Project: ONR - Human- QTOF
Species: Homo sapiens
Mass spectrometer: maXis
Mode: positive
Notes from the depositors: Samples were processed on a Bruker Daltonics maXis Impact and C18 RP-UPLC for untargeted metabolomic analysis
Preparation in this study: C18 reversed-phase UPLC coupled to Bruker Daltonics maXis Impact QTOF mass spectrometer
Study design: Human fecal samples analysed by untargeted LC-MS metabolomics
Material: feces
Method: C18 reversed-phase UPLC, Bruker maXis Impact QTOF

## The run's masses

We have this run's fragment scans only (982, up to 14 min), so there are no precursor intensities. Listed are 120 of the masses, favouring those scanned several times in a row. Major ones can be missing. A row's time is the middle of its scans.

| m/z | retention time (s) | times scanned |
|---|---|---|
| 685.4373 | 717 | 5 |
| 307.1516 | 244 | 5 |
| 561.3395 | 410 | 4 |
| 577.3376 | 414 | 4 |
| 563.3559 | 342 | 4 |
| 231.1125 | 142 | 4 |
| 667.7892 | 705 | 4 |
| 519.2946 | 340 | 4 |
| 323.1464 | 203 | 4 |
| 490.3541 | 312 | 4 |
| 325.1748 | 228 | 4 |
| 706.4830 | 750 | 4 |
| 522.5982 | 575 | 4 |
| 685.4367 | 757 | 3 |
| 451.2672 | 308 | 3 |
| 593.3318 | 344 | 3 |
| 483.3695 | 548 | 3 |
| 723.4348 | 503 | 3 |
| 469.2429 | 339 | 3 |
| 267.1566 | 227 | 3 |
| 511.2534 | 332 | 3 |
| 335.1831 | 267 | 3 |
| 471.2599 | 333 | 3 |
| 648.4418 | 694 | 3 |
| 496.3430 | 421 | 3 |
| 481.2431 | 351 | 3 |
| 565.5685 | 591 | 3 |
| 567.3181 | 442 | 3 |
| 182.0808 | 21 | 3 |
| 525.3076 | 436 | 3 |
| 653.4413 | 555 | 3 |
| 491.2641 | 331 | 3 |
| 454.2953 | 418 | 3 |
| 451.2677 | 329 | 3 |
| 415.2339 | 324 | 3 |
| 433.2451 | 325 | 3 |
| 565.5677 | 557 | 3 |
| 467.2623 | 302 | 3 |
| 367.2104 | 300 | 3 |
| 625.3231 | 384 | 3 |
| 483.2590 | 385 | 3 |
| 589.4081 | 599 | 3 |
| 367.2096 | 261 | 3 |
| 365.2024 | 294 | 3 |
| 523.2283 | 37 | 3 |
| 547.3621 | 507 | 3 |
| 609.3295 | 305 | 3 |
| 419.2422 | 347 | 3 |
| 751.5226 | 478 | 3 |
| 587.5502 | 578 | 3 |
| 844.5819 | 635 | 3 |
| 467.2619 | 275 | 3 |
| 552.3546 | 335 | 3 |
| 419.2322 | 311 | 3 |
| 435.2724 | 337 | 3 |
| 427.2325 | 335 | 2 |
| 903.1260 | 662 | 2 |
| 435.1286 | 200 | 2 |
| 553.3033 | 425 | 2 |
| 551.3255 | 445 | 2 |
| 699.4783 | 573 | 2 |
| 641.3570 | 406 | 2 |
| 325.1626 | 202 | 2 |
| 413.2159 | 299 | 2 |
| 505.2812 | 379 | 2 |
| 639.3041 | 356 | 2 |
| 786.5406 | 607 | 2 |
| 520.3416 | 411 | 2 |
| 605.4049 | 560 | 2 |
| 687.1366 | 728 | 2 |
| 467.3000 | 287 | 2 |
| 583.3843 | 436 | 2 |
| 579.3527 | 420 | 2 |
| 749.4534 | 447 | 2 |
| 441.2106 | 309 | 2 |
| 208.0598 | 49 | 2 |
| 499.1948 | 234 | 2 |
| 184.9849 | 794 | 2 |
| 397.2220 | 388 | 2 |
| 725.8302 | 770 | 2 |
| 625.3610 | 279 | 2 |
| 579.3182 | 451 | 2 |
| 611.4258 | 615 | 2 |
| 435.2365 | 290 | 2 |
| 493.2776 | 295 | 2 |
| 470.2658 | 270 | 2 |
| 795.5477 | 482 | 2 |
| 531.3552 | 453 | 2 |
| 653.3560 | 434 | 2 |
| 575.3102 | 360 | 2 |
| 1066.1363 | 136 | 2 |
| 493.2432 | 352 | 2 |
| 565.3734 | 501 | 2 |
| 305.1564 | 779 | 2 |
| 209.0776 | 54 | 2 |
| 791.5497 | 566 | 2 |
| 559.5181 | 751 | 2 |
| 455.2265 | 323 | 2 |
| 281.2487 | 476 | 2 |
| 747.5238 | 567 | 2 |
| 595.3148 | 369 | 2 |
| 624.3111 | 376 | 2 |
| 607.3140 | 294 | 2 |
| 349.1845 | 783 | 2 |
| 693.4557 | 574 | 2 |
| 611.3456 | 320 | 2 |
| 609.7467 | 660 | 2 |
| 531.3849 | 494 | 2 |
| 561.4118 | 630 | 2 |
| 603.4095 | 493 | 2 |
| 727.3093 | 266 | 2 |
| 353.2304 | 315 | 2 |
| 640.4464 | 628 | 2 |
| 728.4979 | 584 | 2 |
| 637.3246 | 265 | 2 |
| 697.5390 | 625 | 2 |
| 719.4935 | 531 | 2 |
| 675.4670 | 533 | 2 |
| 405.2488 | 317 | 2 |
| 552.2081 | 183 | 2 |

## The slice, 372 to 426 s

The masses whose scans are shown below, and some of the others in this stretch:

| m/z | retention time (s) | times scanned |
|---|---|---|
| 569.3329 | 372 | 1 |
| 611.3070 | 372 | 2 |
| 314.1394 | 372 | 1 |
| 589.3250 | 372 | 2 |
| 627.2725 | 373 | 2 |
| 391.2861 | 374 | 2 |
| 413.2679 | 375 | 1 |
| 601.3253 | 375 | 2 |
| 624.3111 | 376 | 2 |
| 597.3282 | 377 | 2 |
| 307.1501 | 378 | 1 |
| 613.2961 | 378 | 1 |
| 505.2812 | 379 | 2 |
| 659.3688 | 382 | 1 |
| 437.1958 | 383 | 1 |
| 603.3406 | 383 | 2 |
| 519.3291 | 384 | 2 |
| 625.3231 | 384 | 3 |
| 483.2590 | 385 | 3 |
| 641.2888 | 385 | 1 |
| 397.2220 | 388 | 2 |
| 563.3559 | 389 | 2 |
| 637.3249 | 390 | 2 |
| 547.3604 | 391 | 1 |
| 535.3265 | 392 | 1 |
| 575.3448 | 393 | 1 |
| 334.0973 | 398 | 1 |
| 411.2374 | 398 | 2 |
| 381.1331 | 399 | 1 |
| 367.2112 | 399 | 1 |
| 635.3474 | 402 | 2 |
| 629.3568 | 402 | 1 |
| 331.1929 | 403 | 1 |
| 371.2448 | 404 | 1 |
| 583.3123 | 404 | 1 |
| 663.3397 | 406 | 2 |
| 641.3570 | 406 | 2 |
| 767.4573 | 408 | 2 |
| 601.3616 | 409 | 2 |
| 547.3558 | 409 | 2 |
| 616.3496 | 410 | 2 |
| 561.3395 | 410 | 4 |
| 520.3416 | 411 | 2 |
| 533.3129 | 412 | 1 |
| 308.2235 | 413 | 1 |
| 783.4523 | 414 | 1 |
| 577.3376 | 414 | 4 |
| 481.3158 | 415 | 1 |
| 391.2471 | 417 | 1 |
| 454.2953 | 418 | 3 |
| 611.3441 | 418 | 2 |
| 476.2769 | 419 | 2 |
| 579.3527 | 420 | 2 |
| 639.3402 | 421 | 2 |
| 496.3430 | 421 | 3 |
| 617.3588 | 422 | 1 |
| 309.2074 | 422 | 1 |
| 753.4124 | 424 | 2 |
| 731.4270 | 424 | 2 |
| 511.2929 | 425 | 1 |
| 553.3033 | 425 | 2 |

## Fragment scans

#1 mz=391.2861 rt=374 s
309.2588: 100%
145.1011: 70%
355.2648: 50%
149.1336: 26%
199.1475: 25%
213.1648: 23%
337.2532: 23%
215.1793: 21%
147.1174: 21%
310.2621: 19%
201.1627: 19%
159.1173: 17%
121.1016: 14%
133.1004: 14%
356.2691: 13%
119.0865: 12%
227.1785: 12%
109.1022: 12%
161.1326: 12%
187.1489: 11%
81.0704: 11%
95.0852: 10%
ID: [M+H]+ of C24H38O4; best candidate, uncertain: 12-Ketolithocholic acid, CC(CCC(=O)O)C1CCC2C3CCC4CC(O)CCC4(C)C3CC(=O)C12C. Estimated probability 0.56. Class: Steroids and steroid derivatives.
Fragment ions: 355.2648: C24H35O2+ (2 H2O lost); 337.2532: C24H33O+ (3 H2O lost); 309.2588: C23H33+; 227.1785: C17H23+ (C7H16O4 lost); 215.1793: C16H23+ (C8H16O4 lost); 213.1648: C16H21+ (C8H18O4 lost); 201.1627: C15H21+ (C9H18O4 lost); 199.1475: C15H19+ (C9H20O4 lost); 187.1489: C14H19+; 161.1326: C12H17+; 159.1173: C12H15+; 149.1336: C11H17+; 147.1174: C11H15+; 145.1011: C11H13+; 133.1004: C10H13+; 121.1016: C9H13+; 119.0865: C9H11+; 109.1022: C8H13+; 95.0852: C7H11+; 81.0704: C6H9+
Structure candidates for C24H38O4 [M+H]+, most likely first: 12-Ketolithocholic acid, CC(CCC(=O)O)C1CCC2C3CCC4CC(O)CCC4(C)C3CC(=O)C12C 0.56; CC(CC(O)C(=O)O)C1CCC2C3CCC4CCCCC4(C)C3CC(=O)C12C 0.05; 7beta-Hydroxy-12-oxo-5beta-cholan-24-oic Acid, CC(CCC(=O)O)C1CCC2C3C(O)CC4CCCCC4(C)C3CC(=O)C12C 0.04; none of these 0.35

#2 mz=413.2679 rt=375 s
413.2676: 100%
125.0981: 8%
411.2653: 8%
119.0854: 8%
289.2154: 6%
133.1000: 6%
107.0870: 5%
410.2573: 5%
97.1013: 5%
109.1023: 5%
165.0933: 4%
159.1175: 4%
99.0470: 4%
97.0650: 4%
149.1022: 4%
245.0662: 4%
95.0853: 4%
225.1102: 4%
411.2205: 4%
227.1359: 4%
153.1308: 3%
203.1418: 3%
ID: Appears at about the same time as scan 1, and the two masses fit one molecule, C24H38O4, as [M+H]+ there and [M+Na]+ here. That would make the ion C24H38NaO4+.
Fragment ions: 165.0933: C10H13O2+; 159.1175: C12H15+; 125.0981: C8H13O+; 119.0854: C9H11+; 109.1023: C8H13+; 107.0870: C8H11+; 97.1013: C7H13+; 97.0650: C6H9O+; 95.0853: C7H11+
Structure candidates for C24H38O4 [M+Na]+, most likely first: Apocholic acid, CC(CCC(=O)O)C1CCC2=C3CCC4CC(O)CCC4(C)C3CC(O)C21C 0.19; 7alpha-hydroxy-3-oxo-5beta-cholan-24-oate, CC(CCC(=O)O)C1CCC2C3C(O)CC4CC(=O)CCC4(C)C3CCC12C 0.13; CC(CCC(=O)O)C1CCC2C3CC(=O)C4CC(O)CCC4(C)C3CCC12C 0.09; none of these 0.59

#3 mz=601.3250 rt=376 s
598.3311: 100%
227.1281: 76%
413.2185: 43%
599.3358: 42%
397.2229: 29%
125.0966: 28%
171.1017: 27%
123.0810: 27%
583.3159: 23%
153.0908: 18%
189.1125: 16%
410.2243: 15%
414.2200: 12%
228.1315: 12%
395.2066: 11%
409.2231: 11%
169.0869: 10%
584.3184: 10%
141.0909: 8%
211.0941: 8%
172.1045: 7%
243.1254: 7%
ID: Ion C30H49O12+, likely [M+H]+ of C30H48O12; structure open. A better scan would help confirm this. Estimated probability 0.82.
Fragment ions: 583.3159: C30H47O11+ (H2O lost); 413.2185: C21H33O8+ (C9H16O4 lost); 409.2231: C22H33O7+ (C8H16O5 lost); 397.2229: C21H33O7+; 395.2066: C21H31O7+; 243.1254: C12H19O5+; 227.1281: C12H19O4+; 189.1125: C9H17O4+; 171.1017: C9H15O3+; 169.0869: C9H13O3+; 153.0908: C9H13O2+; 141.0909: C8H13O2+; 125.0966: C8H13O+; 123.0810: C8H11O+

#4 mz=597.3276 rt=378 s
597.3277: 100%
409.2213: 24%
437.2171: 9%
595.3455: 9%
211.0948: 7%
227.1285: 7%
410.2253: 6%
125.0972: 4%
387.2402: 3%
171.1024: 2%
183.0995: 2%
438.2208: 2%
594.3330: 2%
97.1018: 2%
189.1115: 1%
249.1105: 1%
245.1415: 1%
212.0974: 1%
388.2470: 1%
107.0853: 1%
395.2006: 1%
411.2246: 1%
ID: Ion formula probably C29H50NaO11+.
Fragment ions: 597.3277: precursor; 437.2171: C21H34NaO8+ (C8H16O3 lost); 245.1415: C12H21O5+; 189.1115: C9H17O4+; 183.0995: C8H16NaO3+; 171.1024: C9H15O3+; 125.0972: C8H13O+; 97.1018: C7H13+

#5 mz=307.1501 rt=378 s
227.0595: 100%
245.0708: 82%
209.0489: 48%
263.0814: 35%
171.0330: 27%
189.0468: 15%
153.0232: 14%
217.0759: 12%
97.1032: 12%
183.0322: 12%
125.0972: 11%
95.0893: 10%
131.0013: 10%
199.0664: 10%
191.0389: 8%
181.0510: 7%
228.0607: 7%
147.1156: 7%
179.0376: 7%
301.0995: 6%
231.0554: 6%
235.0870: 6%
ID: Reads as calcium adduct ion (CaC12H29NO3S+). Estimated probability 0.56.

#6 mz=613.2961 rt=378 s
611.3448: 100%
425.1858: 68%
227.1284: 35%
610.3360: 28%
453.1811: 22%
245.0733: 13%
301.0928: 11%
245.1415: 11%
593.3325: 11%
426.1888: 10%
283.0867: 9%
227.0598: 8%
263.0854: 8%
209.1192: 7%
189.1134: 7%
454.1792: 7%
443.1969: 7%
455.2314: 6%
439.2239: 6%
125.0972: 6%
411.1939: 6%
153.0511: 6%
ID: Ion formula probably C29H50KO11+. Another ion of the same compound would help confirm this. Some main peaks are unassigned, so the spectrum may be mixed.

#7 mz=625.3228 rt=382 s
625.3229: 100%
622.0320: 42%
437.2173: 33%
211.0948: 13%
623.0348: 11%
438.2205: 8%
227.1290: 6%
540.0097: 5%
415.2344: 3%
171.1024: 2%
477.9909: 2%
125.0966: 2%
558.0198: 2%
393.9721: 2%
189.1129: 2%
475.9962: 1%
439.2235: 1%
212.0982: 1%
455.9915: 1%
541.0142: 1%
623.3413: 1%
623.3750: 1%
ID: Ion formula probably C30H50NaO12+. A better scan would help confirm this.

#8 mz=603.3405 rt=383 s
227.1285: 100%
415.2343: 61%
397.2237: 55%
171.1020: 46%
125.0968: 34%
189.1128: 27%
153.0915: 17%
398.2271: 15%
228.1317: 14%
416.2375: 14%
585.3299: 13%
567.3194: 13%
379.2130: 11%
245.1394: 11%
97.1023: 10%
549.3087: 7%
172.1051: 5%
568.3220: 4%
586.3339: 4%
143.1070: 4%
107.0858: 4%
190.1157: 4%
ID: Ion formula probably C30H51O12+.
Fragment ions: 585.3299: C30H49O11+ (H2O lost); 567.3194: C30H47O10+ (2 H2O lost); 549.3087: C30H45O9+ (3 H2O lost); 415.2343: C21H35O8+ (C9H16O4 lost); 397.2237: C21H33O7+; 379.2130: C21H31O6+; 245.1394: C12H21O5+; 227.1285: C12H19O4+; 189.1128: C9H17O4+; 171.1020: C9H15O3+; 153.0915: C9H13O2+; 125.0968: C8H13O+; 97.1023: C7H13+

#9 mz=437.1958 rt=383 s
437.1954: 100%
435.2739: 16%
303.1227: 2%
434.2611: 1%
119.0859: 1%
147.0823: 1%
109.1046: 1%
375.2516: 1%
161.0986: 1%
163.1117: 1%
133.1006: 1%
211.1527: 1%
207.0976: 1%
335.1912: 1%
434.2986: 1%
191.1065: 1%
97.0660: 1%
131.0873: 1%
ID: Ion formula probably C24H30NaO6+. A better scan would help confirm this.

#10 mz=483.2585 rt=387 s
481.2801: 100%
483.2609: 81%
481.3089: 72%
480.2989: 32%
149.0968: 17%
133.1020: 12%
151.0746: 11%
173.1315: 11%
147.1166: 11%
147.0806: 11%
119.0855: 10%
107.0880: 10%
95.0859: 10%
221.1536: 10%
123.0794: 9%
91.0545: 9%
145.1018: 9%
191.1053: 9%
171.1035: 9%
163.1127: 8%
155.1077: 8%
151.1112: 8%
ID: The ion is C23H40NaO9+. A better scan would help confirm this. Some main peaks are unassigned, so the spectrum may be mixed.

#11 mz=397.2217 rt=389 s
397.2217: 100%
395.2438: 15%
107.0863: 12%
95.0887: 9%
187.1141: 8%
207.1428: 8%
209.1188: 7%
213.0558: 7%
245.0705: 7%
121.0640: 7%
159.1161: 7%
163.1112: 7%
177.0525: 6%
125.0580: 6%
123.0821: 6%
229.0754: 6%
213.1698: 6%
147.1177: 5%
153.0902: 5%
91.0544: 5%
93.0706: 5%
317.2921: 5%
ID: Ion formula probably C21H33O7+. A better scan would help confirm this. Estimated probability 0.71.
Fragment ions: 397.2217: precursor; 213.0558: C13H9O3+; 209.1188: C12H17O3+ (C9H16O4 lost); 187.1141: C13H15O+; 163.1112: C11H15O+; 159.1161: C12H15+; 153.0902: C9H13O2+; 147.1177: C11H15+; 123.0821: C8H11O+; 121.0640: C8H9O+; 107.0863: C8H11+; 93.0706: C7H9+; 91.0544: C7H7+

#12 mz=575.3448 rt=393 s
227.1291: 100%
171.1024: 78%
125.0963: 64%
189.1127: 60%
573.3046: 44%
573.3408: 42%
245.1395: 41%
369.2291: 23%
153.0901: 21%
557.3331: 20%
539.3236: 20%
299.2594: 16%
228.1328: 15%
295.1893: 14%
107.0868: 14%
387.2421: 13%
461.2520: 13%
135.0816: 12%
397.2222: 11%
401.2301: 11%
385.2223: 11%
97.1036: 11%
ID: Ion formula probably C29H51O11+.
Fragment ions: 557.3331: C29H49O10+ (H2O lost); 539.3236: C29H47O9+ (2 H2O lost); 461.2520: C26H37O7+; 397.2222: C21H33O7+ (C8H18O4 lost); 387.2421: C20H35O7+ (C9H16O4 lost); 385.2223: C20H33O7+ (C9H18O4 lost); 369.2291: C20H33O6+; 299.2594: C18H35O3+; 295.1893: C17H27O4+; 245.1395: C12H21O5+; 227.1291: C12H19O4+; 189.1127: C9H17O4+; 171.1024: C9H15O3+; 153.0901: C9H13O2+; 135.0816: C9H11O+; 125.0963: C8H13O+; 107.0868: C8H11+

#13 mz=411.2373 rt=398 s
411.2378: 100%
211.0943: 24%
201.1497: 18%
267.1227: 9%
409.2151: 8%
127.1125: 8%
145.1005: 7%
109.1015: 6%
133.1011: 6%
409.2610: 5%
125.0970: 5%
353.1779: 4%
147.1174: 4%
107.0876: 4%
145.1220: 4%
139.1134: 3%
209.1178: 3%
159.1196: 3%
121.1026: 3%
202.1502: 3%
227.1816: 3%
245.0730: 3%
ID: Ion formula probably C20H36NaO7+.
Fragment ions: 411.2378: precursor; 267.1227: C12H20NaO5+ (C8H16O2 lost); 227.1816: C17H23+; 211.0943: C9H16NaO4+; 201.1497: C11H21O3+; 147.1174: C11H15+; 145.1220: C8H17O2+; 139.1134: C9H15O+; 133.1011: C10H13+; 127.1125: C8H15O+; 125.0970: C8H13O+; 121.1026: C9H13+; 109.1015: C8H13+; 107.0876: C8H11+

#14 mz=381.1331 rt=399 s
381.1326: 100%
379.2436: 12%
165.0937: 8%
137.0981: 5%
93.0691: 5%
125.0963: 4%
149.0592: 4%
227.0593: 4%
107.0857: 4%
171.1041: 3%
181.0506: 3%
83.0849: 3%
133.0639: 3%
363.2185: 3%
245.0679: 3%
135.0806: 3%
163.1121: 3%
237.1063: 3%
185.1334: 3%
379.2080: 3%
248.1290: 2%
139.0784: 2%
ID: Ion formula probably C20H22NaO6+. A better scan would help confirm this. Estimated probability 0.75.
Fragment ions: 381.1326: precursor; 185.1334: C14H17+ (C6H5NaO6 lost); 181.0506: C9H9O4+; 163.1121: C11H15O+; 137.0981: C9H13O+; 135.0806: C9H11O+; 125.0963: C8H13O+; 107.0857: C8H11+; 83.0849: C6H11+

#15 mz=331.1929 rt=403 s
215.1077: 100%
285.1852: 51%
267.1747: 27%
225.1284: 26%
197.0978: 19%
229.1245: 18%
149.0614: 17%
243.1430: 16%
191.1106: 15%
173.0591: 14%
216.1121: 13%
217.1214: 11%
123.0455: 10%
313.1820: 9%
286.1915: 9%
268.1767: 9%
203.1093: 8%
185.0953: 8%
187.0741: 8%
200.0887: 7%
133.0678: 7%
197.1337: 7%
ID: [M+H]+ of C20H26O4; best candidate, uncertain: Carnosol, CC(C)c1cc2c(c(O)c1O)C13CCCC(C)(C)C1CC2OC3=O. Estimated probability 0.63. Class: Prenol lipids.
Fragment ions: 313.1820: C20H25O3+ (H2O lost); 285.1852: C19H25O2+ (CH2O2 lost); 267.1747: C19H23O+ (CH2O2 + H2O lost); 229.1245: C15H17O2+ (C5H10O2 lost); 225.1284: C16H17O+ (C4H10O3 lost); 217.1214: C14H17O2+ (C6H10O2 lost); 215.1077: C14H15O2+ (C6H12O2 lost); 203.1093: C13H15O2+ (C7H12O2 lost); 197.1337: C15H17+ (C5H10O4 lost); 197.0978: C14H13O+ (C6H14O3 lost); 187.0741: C12H11O2+ (C8H16O2 lost); 185.0953: C13H13O+ (C7H14O3 lost); 173.0591: C11H9O2+ (C9H18O2 lost); 149.0614: C9H9O2+ (C11H18O2 lost); 123.0455: C7H7O2+
Structure candidates for C20H26O4 [M+H]+, most likely first: Carnosol, CC(C)c1cc2c(c(O)c1O)C13CCCC(C)(C)C1CC2OC3=O 0.63; CC(C)c1cc2c(c(O)c1O)C1C3CCC(C)(C)C1CC2OC3=O 0.05; CC(C)c1cc(O)c2c(c1O)C1CC3C(C)(C)CCCC23C(=O)O1 0.04; CC(C)C1=CC(=O)C2=C(CCC3C(C)(C)CCCC23C(=O)O)C1=O 0.03; none of these 0.25

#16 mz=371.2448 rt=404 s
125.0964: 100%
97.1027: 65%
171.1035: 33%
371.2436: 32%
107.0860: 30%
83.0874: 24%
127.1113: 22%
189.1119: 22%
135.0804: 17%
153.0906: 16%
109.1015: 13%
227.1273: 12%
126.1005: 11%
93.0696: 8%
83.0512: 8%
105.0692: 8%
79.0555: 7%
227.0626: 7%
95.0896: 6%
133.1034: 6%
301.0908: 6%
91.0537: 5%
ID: Ion formula probably C20H35O6+. A better scan would help confirm this. Estimated probability 0.78.
Fragment ions: 371.2436: precursor; 227.1273: C12H19O4+ (C8H16O2 lost); 189.1119: C9H17O4+ (C11H18O2 lost); 171.1035: C9H15O3+; 153.0906: C9H13O2+; 135.0804: C9H11O+; 133.1034: C10H13+; 127.1113: C8H15O+; 125.0964: C8H13O+; 109.1015: C8H13+; 107.0860: C8H11+; 105.0692: C8H9+; 97.1027: C7H13+; 93.0696: C7H9+; 91.0537: C7H7+; 83.0874: C6H11+; 83.0512: C5H7O+; 79.0555: C6H7+

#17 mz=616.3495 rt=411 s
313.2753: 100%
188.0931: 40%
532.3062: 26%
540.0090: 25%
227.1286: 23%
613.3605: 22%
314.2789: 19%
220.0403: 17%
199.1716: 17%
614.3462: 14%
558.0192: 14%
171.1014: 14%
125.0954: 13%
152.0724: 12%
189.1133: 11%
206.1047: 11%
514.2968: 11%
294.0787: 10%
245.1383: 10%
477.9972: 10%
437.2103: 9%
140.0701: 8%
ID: Ion C27H55NO12P+, likely [M+H]+ of C27H54NO12P; structure open. Estimated probability 0.85. Class: Glycerophospholipids. A better scan would help confirm this.
Fragment ions: 532.3062: C26H47NO8P+; 313.2753: C19H37O3+; 245.1383: C12H21O5+; 227.1286: C12H19O4+; 206.1047: C8H16NO5+; 199.1716: C12H23O2+; 189.1133: C9H17O4+; 188.0931: C8H14NO4+; 171.1014: C9H15O3+; 152.0724: C8H10NO2+; 140.0701: C7H10NO2+; 125.0954: C8H13O+
Structure candidates for C27H54NO12P [M+H]+, most likely first: CCCCCCCCCCCCCCCC(=O)OCC(O)COP(=O)(O)OCCNCC1(O)OCC(O)C(O)C1O 0.37; CCCCCCCCCCCCCCCC(=O)OC(CO)COP(=O)(O)OCCNCC1(O)OCC(O)C(O)C1O 0.12; none of these 0.51

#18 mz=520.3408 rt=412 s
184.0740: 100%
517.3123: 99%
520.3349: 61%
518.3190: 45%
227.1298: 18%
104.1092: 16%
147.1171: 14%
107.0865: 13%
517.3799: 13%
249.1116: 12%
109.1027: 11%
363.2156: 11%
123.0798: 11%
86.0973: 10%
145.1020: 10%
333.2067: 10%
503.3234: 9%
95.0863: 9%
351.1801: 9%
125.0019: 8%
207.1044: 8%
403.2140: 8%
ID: Tentatively the lipid LPC 18:2 (C26H50NO7P, [M+H]+). Estimated probability 0.56.
Fragment ions: 520.3349: precursor; 249.1116: C14H17O4+; 227.1298: C12H19O4+; 147.1171: C11H15+; 145.1020: C11H13+; 125.0019: C2H6O4P+; 123.0798: C8H11O+; 109.1027: C8H13+; 107.0865: C8H11+; 104.1092: C5H14NO+; 95.0863: C7H11+; 86.0973: C5H12N+

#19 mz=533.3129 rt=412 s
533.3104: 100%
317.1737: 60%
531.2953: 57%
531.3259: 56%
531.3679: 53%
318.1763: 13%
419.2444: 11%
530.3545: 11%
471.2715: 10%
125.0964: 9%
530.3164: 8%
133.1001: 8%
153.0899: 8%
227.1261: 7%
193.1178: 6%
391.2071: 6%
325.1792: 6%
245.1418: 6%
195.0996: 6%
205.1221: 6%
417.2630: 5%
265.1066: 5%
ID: Ion formula probably C30H45O8+. Another ion of the same compound would help confirm this.

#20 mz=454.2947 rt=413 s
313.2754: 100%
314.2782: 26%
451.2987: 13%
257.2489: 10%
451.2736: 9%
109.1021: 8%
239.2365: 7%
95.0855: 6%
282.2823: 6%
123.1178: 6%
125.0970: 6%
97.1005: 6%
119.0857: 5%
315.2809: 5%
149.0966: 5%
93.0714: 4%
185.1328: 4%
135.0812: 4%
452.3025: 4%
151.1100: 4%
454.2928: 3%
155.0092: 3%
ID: The ion is C21H45NO7P+. Estimated probability 1.00. Class: Glycerophospholipids.
Fragment ions: 454.2928: precursor; 313.2754: C19H37O3+ (C2H8NO4P lost); 282.2823: C18H36NO+ (C3H9O6P lost); 257.2489: C16H33O2+ (C5H12NO5P lost); 239.2365: C16H31O+; 149.0966: C10H13O+; 125.0970: C8H13O+; 123.1178: C9H15+; 119.0857: C9H11+; 109.1021: C8H13+; 97.1005: C7H13+; 95.0855: C7H11+; 93.0714: C7H9+

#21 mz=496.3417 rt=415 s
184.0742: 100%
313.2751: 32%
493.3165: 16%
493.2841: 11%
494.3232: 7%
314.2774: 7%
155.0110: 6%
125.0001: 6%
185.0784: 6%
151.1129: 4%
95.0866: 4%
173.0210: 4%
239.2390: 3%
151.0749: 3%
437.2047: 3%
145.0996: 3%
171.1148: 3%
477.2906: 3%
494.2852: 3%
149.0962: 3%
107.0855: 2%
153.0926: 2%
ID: The ion is C24H51NO7P+. Estimated probability 1.00. Class: Glycerophospholipids.
Fragment ions: 313.2751: C19H37O3+ (C5H14NO4P lost); 155.0110: C3H8O5P+; 125.0001: C2H6O4P+

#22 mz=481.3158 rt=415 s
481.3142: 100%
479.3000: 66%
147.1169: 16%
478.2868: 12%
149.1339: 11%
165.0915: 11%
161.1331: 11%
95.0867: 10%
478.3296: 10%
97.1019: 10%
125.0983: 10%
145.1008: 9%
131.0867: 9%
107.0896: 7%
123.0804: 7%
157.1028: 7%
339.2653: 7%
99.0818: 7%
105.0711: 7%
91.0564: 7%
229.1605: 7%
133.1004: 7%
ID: Ion formula probably C25H46NaO7+. This spectrum alone may not be enough to confirm it. Estimated probability 0.51.
Fragment ions: 481.3142: precursor; 229.1605: C16H21O+; 165.0915: C10H13O2+; 161.1331: C12H17+; 157.1028: C12H13+; 149.1339: C11H17+; 147.1169: C11H15+; 131.0867: C10H11+; 125.0983: C8H13O+; 123.0804: C8H11O+; 105.0711: C8H9+; 99.0818: C6H11O+; 97.1019: C7H13+; 95.0867: C7H11+

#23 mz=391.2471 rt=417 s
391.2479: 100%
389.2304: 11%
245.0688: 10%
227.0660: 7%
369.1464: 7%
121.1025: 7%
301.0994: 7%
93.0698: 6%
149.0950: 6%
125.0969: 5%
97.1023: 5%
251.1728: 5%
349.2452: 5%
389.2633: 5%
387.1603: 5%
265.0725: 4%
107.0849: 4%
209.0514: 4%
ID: Ion formula probably C21H36NaO5+. A better scan would help confirm this.

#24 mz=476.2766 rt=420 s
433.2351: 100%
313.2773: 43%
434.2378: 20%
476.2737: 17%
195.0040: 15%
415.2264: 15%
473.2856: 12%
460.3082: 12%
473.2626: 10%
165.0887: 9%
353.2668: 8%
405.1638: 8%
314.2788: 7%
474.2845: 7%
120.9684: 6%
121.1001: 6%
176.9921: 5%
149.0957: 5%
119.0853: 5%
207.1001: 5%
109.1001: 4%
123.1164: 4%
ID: Likely the lipid LPE 16:0 (C21H44NO7P, [M+Na]+). Estimated probability 0.87.
Fragment ions: 476.2737: precursor; 433.2351: C19H39NaO7P+ (C2H5N lost); 415.2264: C19H37NaO6P+ (C2H7NO lost); 353.2668: C19H38NaO4+ (C2H6NO3P lost); 313.2773: C19H37O3+ (C2H7NNaO4P lost); 176.9921: C3H7NaO5P+; 165.0887: C8H14NaO2+; 120.9684: C2H2O4P+

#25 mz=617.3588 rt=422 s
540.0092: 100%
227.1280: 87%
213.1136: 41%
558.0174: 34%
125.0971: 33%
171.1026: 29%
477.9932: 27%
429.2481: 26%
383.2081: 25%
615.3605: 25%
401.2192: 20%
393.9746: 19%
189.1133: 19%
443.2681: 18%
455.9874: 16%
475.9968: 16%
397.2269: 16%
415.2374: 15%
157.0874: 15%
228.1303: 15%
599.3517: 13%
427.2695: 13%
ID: Ion formula probably C31H53O12+. Estimated probability 0.50.
Fragment ions: 443.2681: C23H39O8+ (C8H14O4 lost); 429.2481: C22H37O8+ (C9H16O4 lost); 427.2695: C23H39O7+ (C8H14O5 lost); 415.2374: C21H35O8+; 401.2192: C20H33O8+; 397.2269: C21H33O7+; 383.2081: C20H31O7+; 227.1280: C12H19O4+; 213.1136: C11H17O4+; 189.1133: C9H17O4+; 171.1026: C9H15O3+; 157.0874: C8H13O3+; 125.0971: C8H13O+

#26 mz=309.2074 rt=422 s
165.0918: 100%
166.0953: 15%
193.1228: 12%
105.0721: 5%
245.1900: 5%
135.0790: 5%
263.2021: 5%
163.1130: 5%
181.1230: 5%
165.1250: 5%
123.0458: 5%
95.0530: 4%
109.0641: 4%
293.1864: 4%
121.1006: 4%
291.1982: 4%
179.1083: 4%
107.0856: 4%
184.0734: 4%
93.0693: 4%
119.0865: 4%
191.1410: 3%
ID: Ion formula probably C18H29O4+. A better scan would help confirm this. Estimated probability 0.59.
Fragment ions: 291.1982: C18H27O3+ (H2O lost); 263.2021: C17H27O2+ (CH2O2 lost); 245.1900: C17H25O+ (CH2O2 + H2O lost); 193.1228: C12H17O2+ (C6H12O2 lost); 181.1230: C11H17O2+ (C7H12O2 lost); 179.1083: C11H15O2+ (C7H14O2 lost); 165.0918: C10H13O2+ (C8H16O2 lost); 163.1130: C11H15O+ (C7H14O3 lost); 135.0790: C9H11O+ (C9H18O3 lost); 123.0458: C7H7O2+ (C11H22O2 lost); 121.1006: C9H13+ (C9H16O4 lost); 109.0641: C7H9O+

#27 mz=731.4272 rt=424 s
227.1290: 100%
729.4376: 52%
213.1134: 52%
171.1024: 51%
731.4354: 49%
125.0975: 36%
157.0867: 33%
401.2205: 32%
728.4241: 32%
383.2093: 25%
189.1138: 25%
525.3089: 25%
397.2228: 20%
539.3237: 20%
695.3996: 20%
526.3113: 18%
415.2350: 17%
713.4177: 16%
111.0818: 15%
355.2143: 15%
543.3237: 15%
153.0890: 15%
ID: Ion formula probably C37H63O14+. Estimated probability 0.59.
Fragment ions: 713.4177: C37H61O13+ (H2O lost); 695.3996: C37H59O12+ (2 H2O lost); 543.3237: C28H47O10+ (C9H16O4 lost); 539.3237: C29H47O9+ (C8H16O5 lost); 525.3089: C28H45O9+; 415.2350: C21H35O8+; 401.2205: C20H33O8+; 397.2228: C21H33O7+; 383.2093: C20H31O7+; 355.2143: C19H31O6+; 227.1290: C12H19O4+; 213.1134: C11H17O4+; 189.1138: C9H17O4+; 171.1024: C9H15O3+; 157.0867: C8H13O3+; 125.0975: C8H13O+; 111.0818: C7H11O+

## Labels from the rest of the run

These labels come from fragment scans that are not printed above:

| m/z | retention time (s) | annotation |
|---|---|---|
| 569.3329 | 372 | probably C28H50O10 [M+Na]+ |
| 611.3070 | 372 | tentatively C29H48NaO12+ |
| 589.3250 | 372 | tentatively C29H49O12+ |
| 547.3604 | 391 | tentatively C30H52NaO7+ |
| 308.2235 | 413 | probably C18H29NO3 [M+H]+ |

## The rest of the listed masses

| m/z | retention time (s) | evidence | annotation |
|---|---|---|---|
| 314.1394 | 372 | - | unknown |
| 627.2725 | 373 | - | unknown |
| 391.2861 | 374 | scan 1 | tentatively 12-Ketolithocholic acid, C24H38O4 [M+H]+ |
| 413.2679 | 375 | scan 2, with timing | probably [M+Na]+ of the molecule that gives 391.2861 (tentatively 12-Ketolithocholic acid) |
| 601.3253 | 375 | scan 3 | probably C30H48O12 [M+H]+ |
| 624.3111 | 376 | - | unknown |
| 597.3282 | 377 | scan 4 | tentatively C29H50NaO11+ |
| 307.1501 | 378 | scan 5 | probably a calcium adduct ion |
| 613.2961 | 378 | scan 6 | tentatively C29H50KO11+ (the spectrum may be mixed) |
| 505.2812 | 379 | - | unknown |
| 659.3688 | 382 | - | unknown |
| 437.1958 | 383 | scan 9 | tentatively C24H30NaO6+ |
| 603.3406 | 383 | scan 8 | tentatively C30H51O12+ |
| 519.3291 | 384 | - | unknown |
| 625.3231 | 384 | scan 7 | tentatively C30H50NaO12+ |
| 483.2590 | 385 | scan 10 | probably C23H40NaO9+ (the spectrum may be mixed) |
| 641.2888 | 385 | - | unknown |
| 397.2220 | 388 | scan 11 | tentatively C21H33O7+ |
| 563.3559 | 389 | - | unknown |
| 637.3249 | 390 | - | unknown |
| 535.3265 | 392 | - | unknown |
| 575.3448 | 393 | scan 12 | tentatively C29H51O11+ |
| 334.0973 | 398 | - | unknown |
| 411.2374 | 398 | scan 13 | tentatively C20H36NaO7+ |
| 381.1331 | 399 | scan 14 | tentatively C20H22NaO6+ |
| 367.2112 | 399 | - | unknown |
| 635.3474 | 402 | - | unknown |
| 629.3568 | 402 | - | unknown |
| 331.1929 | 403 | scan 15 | tentatively Carnosol, C20H26O4 [M+H]+ |
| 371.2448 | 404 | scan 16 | tentatively C20H35O6+ |
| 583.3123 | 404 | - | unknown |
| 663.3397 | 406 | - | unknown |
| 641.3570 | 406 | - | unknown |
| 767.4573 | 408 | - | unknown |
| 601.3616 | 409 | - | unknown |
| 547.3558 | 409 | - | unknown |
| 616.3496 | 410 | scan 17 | probably C27H54NO12P [M+H]+ |
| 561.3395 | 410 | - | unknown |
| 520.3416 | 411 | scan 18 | tentatively LPC 18:2, C26H50NO7P [M+H]+ |
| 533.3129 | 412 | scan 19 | tentatively C30H45O8+ |
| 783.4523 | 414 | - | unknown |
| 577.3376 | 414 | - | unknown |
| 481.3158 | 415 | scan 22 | tentatively C25H46NaO7+ |
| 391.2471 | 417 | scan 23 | tentatively C21H36NaO5+ |
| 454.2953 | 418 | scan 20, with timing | probably [M+H]+ of the molecule that gives 476.2769 (likely LPE 16:0) |
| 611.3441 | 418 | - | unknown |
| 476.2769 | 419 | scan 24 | likely LPE 16:0, C21H44NO7P [M+Na]+ |
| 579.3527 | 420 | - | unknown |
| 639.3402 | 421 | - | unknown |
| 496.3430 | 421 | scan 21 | C24H51NO7P+ |
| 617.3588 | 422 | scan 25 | tentatively C31H53O12+ |
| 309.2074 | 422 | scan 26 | tentatively C18H29O4+ |
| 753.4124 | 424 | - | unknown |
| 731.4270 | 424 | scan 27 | tentatively C37H63O14+ |
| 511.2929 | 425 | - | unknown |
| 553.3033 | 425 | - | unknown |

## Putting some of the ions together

- At 374 s, 2 masses probably come from one molecule, tentatively 12-Ketolithocholic acid (C24H38O4): 391.2861 [M+H]+ and 413.2679 [M+Na]+.
- At 419 s, 2 masses probably come from one molecule, likely LPE 16:0 (C21H44NO7P): 476.2769 [M+Na]+ and 454.2953 [M+H]+.